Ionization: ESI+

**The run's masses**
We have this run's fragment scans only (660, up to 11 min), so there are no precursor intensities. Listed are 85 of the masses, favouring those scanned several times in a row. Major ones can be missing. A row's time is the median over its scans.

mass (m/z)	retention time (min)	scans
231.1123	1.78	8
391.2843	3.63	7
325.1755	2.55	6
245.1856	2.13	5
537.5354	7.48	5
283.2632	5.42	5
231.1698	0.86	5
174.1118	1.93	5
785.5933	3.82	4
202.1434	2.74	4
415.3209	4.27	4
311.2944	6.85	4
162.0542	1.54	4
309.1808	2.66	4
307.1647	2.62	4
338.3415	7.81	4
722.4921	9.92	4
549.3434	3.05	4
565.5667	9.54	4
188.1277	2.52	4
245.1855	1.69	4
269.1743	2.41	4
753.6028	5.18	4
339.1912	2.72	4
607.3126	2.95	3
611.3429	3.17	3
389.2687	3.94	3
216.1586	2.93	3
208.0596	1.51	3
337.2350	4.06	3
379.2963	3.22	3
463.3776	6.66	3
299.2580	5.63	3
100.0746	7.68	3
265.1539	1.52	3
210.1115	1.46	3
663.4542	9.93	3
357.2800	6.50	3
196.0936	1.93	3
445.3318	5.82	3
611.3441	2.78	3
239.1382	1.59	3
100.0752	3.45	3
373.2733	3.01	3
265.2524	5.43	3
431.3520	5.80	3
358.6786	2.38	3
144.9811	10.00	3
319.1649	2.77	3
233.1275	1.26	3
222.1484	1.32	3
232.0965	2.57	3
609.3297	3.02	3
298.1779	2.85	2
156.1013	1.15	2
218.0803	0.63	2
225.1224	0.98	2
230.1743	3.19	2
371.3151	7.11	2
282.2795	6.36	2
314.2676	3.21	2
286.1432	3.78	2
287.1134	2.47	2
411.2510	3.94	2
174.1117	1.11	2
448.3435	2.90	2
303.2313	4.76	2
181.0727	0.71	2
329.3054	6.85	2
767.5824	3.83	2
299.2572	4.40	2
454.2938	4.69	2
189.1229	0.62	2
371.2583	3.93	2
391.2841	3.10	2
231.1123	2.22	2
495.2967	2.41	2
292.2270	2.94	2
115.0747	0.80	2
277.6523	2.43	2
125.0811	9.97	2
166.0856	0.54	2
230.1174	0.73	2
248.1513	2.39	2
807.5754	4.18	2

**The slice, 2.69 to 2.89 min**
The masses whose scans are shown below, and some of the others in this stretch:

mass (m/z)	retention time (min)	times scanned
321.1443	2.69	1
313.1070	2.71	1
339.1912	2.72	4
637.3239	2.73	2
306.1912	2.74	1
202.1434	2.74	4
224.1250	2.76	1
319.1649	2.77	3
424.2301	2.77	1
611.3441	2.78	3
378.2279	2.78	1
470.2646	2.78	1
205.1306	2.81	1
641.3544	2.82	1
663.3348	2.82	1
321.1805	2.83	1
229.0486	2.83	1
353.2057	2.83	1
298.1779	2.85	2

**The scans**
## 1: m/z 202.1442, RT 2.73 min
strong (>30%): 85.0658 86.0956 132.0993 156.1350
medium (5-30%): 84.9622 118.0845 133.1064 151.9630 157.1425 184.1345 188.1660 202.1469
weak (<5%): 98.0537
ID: Tentative composition C10H20NO3+. This scan alone may not settle the call.

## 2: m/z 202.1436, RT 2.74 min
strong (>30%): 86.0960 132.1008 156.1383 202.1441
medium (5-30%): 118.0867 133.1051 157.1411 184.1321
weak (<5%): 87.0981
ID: Ion C10H20NO3+, likely [M+H]+ of C10H19NO3; structure open.
Structure candidates for C10H19NO3 [M+H]+, most likely first: 0.06 3-methyl-2-(2-methylpropanoylamino)pentanoic acid, CCC(C)C(NC(=O)C(C)C)C(=O)O; 0.04 C4:0 N-Acyl Leucine, CCCC(=O)NC(CC(C)C)C(=O)O; 0.90 something else
Fragment ions: 202.1441 = precursor; 184.1321 = C10H18NO2+; 156.1383 = C9H18NO+; 132.1008 = C6H14NO2+; 118.0867 = C5H12NO2+; 86.0960 = C5H12N+

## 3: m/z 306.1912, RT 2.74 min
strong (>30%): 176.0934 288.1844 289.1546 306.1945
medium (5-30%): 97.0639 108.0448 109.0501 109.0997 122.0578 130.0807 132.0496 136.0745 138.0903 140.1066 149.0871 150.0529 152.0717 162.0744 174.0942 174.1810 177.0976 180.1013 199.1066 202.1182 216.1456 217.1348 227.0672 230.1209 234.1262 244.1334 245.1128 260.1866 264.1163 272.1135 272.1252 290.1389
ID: Small ions: 108.0448 C6H6NO+. Formula: undetermined. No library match.

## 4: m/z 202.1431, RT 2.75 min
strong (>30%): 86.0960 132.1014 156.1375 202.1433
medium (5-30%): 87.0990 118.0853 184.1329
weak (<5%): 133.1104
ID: Ion C10H20NO3+, likely [M+H]+ of C10H19NO3; structure open.
Structure candidates for C10H19NO3 [M+H]+, most likely first: 0.06 3-methyl-2-(2-methylpropanoylamino)pentanoic acid, CCC(C)C(NC(=O)C(C)C)C(=O)O; 0.04 C4:0 N-Acyl Leucine, CCCC(=O)NC(CC(C)C)C(=O)O; 0.90 something else
Fragment ions: 202.1433 = precursor; 184.1329 = C10H18NO2+; 156.1375 = C9H18NO+; 132.1014 = C6H14NO2+; 118.0853 = C5H12NO2+; 86.0960 = C5H12N+

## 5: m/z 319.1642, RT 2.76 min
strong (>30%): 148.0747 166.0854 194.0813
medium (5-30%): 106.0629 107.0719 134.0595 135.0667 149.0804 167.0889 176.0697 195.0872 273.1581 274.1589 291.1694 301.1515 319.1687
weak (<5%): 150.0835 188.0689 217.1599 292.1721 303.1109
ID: Ion C17H23N2O4+, likely [M+H]+ of C17H22N2O4; structure open.
Fragment ions: 301.1515 = C17H21N2O3+; 291.1694 = C16H23N2O3+; 273.1581 = C16H21N2O2+; 194.0813 = C10H12NO3+; 188.0689 = C11H10NO2+; 176.0697 = C10H10NO2+; 166.0854 = C9H12NO2+; 148.0747 = C9H10NO+; 134.0595 = C8H8NO+

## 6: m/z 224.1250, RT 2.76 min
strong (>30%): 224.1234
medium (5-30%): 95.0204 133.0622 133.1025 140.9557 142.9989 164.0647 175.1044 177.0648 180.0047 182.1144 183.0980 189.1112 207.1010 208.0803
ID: Appears at about the same time as scan 2, and together they fit one molecule, C10H19NO3, as [M+H]+ there and [M+Na]+ here. So this ion is probably C10H19NNaO3+.

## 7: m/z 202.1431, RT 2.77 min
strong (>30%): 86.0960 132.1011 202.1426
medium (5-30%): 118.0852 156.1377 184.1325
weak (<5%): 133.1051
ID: Ion C10H20NO3+, likely [M+H]+ of C10H19NO3; structure open.
Structure candidates for C10H19NO3 [M+H]+, most likely first: 0.06 3-methyl-2-(2-methylpropanoylamino)pentanoic acid, CCC(C)C(NC(=O)C(C)C)C(=O)O; 0.04 C4:0 N-Acyl Leucine, CCCC(=O)NC(CC(C)C)C(=O)O; 0.90 something else
Fragment ions: 202.1426 = precursor; 184.1325 = C10H18NO2+; 156.1377 = C9H18NO+; 132.1011 = C6H14NO2+; 118.0852 = C5H12NO2+; 86.0960 = C5H12N+

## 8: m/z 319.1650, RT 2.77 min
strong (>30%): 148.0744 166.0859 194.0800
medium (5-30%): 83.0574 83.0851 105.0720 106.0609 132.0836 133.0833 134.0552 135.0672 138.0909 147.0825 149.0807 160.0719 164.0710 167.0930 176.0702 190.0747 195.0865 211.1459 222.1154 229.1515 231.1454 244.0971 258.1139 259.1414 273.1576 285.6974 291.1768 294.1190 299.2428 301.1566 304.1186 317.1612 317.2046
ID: Ion C17H23N2O4+, likely [M+H]+ of C17H22N2O4; structure open.
Fragment ions: 273.1576 = C16H21N2O2+; 259.1414 = C15H19N2O2+; 244.0971 = C14H14NO3+; 211.1459 = C16H19+; 194.0800 = C10H12NO3+; 176.0702 = C10H10NO2+; 167.0930 = C9H13NO2+•; 166.0859 = C9H12NO2+; 164.0710 = C9H10NO2+; 148.0744 = C9H10NO+; 138.0909 = C8H12NO+; 135.0672 = C8H9NO+•; 83.0851 = C6H11+

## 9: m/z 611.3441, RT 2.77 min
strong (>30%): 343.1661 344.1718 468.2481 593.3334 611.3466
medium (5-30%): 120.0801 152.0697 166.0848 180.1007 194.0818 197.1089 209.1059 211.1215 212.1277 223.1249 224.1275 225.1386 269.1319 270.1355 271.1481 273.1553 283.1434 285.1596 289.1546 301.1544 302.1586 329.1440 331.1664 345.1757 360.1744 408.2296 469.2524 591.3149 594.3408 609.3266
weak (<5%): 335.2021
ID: Mass differences fit H2O to 593.3334. Small ions: 120.0801 C8H10N+. Formula: undetermined. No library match.

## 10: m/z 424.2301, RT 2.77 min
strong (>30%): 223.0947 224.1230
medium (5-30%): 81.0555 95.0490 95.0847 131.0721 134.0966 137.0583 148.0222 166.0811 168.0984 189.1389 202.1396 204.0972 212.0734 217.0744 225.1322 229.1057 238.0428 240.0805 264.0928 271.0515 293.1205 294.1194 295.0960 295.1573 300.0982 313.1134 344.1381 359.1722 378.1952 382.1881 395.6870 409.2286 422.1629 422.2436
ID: Small ions: 134.0966 C9H12N+, 95.0847 C7H11+. Formula: undetermined. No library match.

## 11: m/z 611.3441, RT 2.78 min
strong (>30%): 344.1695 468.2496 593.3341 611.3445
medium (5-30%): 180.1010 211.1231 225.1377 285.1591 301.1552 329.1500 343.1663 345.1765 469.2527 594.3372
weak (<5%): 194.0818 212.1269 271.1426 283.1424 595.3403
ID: Ion C33H47N4O7+, likely [M+H]+ of C33H46N4O7; structure open.
Fragment ions: 611.3445 = precursor; 593.3341 = C33H45N4O6+; 345.1765 = C14H25N4O6+; 344.1695 = C16H26NO7+; 285.1591 = C17H21N2O2+; 283.1424 = C17H19N2O2+; 271.1426 = C16H19N2O2+; 225.1377 = C15H17N2+; 211.1231 = C14H15N2+; 194.0818 = C10H12NO3+; 180.1010 = C10H14NO2+

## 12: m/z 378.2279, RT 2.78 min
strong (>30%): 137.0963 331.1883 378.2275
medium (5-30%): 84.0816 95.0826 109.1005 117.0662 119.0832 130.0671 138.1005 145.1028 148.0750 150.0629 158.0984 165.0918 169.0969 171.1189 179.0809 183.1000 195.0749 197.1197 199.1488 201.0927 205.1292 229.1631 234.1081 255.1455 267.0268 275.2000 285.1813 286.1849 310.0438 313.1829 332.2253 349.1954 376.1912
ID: Tentative composition C21H32NO5+.

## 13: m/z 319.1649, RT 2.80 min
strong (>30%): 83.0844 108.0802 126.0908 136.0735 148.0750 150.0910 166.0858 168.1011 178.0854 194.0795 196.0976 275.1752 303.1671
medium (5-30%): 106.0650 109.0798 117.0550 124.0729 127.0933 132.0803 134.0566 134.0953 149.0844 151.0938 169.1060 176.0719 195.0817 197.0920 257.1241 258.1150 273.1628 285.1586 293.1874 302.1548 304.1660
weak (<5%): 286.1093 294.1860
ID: Tentative composition C17H23N2O4+.
Fragment ions: 275.1752 = C16H23N2O2+; 197.0920 = C9H13N2O3+; 196.0976 = C13H12N2+•; 194.0795 = C10H12NO3+; 178.0854 = C10H12NO2+; 168.1011 = C9H14NO2+; 166.0858 = C9H12NO2+; 150.0910 = C9H12NO+; 148.0750 = C9H10NO+; 134.0953 = C9H12N+; 132.0803 = C9H10N+; 126.0908 = C7H12NO+; 117.0550 = C5H9O3+; 108.0802 = C7H10N+; 106.0650 = C7H8N+; 83.0844 = C6H11+

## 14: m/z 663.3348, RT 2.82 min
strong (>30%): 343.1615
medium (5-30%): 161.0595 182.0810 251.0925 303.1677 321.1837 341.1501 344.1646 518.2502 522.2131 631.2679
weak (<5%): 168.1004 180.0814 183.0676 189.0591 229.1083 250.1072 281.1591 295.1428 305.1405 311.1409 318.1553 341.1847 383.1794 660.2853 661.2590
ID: Ion C34H48N4NaO8+, likely [2M+Na]+ of C17H24N2O4; structure open. This ion alone may not settle the call.
Fragment ions: 522.2131 = C29H32NO8+; 321.1837 = C22H25O2+; 251.0925 = C14H11N4O+; 250.1072 = C13H16NO4+; 229.1083 = C12H13N4O+; 182.0810 = C9H12NO3+; 168.1004 = C9H14NO2+; 161.0595 = C10H9O2+

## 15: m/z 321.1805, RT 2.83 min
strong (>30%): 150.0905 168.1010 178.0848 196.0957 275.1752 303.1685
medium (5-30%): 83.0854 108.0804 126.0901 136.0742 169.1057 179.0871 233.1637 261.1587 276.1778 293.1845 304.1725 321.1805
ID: Appears at about the same time as scan 14, and together they fit one molecule, C17H24N2O4, as [2M+Na]+ there and [M+H]+ here. So this ion is probably C17H25N2O4+.
Fragment ions: 321.1805 = precursor; 303.1685 = C17H23N2O3+; 293.1845 = C16H25N2O3+; 275.1752 = C16H23N2O2+; 261.1587 = C15H21N2O2+; 233.1637 = C14H21N2O+; 196.0957 = C10H14NO3+; 178.0848 = C10H12NO2+; 168.1010 = C9H14NO2+; 150.0905 = C9H12NO+; 136.0742 = C8H10NO+; 126.0901 = C7H12NO+; 108.0804 = C7H10N+; 83.0854 = C6H11+

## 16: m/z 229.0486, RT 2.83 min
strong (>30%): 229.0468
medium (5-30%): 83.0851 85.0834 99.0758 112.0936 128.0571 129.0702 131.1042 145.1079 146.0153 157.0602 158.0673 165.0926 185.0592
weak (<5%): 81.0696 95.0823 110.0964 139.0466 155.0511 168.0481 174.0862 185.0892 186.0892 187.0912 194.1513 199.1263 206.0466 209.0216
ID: Tentative composition C13H9O4+.

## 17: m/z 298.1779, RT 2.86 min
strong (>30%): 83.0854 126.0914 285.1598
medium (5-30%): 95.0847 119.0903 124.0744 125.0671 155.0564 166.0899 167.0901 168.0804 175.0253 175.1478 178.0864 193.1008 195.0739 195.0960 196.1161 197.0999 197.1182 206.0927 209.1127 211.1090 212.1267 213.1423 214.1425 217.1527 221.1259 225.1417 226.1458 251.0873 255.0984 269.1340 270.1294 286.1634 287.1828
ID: Small ions: 126.0914 C7H12NO+, 95.0847 C7H11+, 83.0854 C6H11+. Formula: undetermined. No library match.

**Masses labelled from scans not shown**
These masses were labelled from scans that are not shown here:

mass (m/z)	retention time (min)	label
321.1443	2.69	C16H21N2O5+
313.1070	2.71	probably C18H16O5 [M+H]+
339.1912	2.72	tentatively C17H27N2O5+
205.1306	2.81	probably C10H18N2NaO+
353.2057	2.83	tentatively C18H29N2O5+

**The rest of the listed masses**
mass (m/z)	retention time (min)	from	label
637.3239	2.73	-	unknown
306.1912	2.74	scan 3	unknown
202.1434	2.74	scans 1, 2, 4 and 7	probably C10H19NO3 [M+H]+
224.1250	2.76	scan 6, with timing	probably [M+Na]+ of the molecule that gives 202.1434 (C10H19NO3)
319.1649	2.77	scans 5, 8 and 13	probably C17H22N2O4 [M+H]+
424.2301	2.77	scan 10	unknown
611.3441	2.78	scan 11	probably C33H46N4O7 [M+H]+
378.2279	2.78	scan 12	tentatively C21H32NO5+
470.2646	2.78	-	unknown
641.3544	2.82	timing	probably [2M+H]+ of the molecule that gives 663.3348 (C17H24N2O4)
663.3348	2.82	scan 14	probably C17H24N2O4 [2M+Na]+
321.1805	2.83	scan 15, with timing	probably [M+H]+ of the molecule that gives 663.3348 (C17H24N2O4)
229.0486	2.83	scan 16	tentatively C13H9O4+
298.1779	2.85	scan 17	unknown

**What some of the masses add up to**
- At 2.74 min, 2 masses probably come from one molecule, C10H19NO3: 202.1434 [M+H]+ and 224.1250 [M+Na]+.
- At 2.82 min, 3 masses probably come from one molecule, C17H24N2O4: 663.3348 [2M+Na]+, 321.1805 [M+H]+ and 641.3544 [2M+H]+.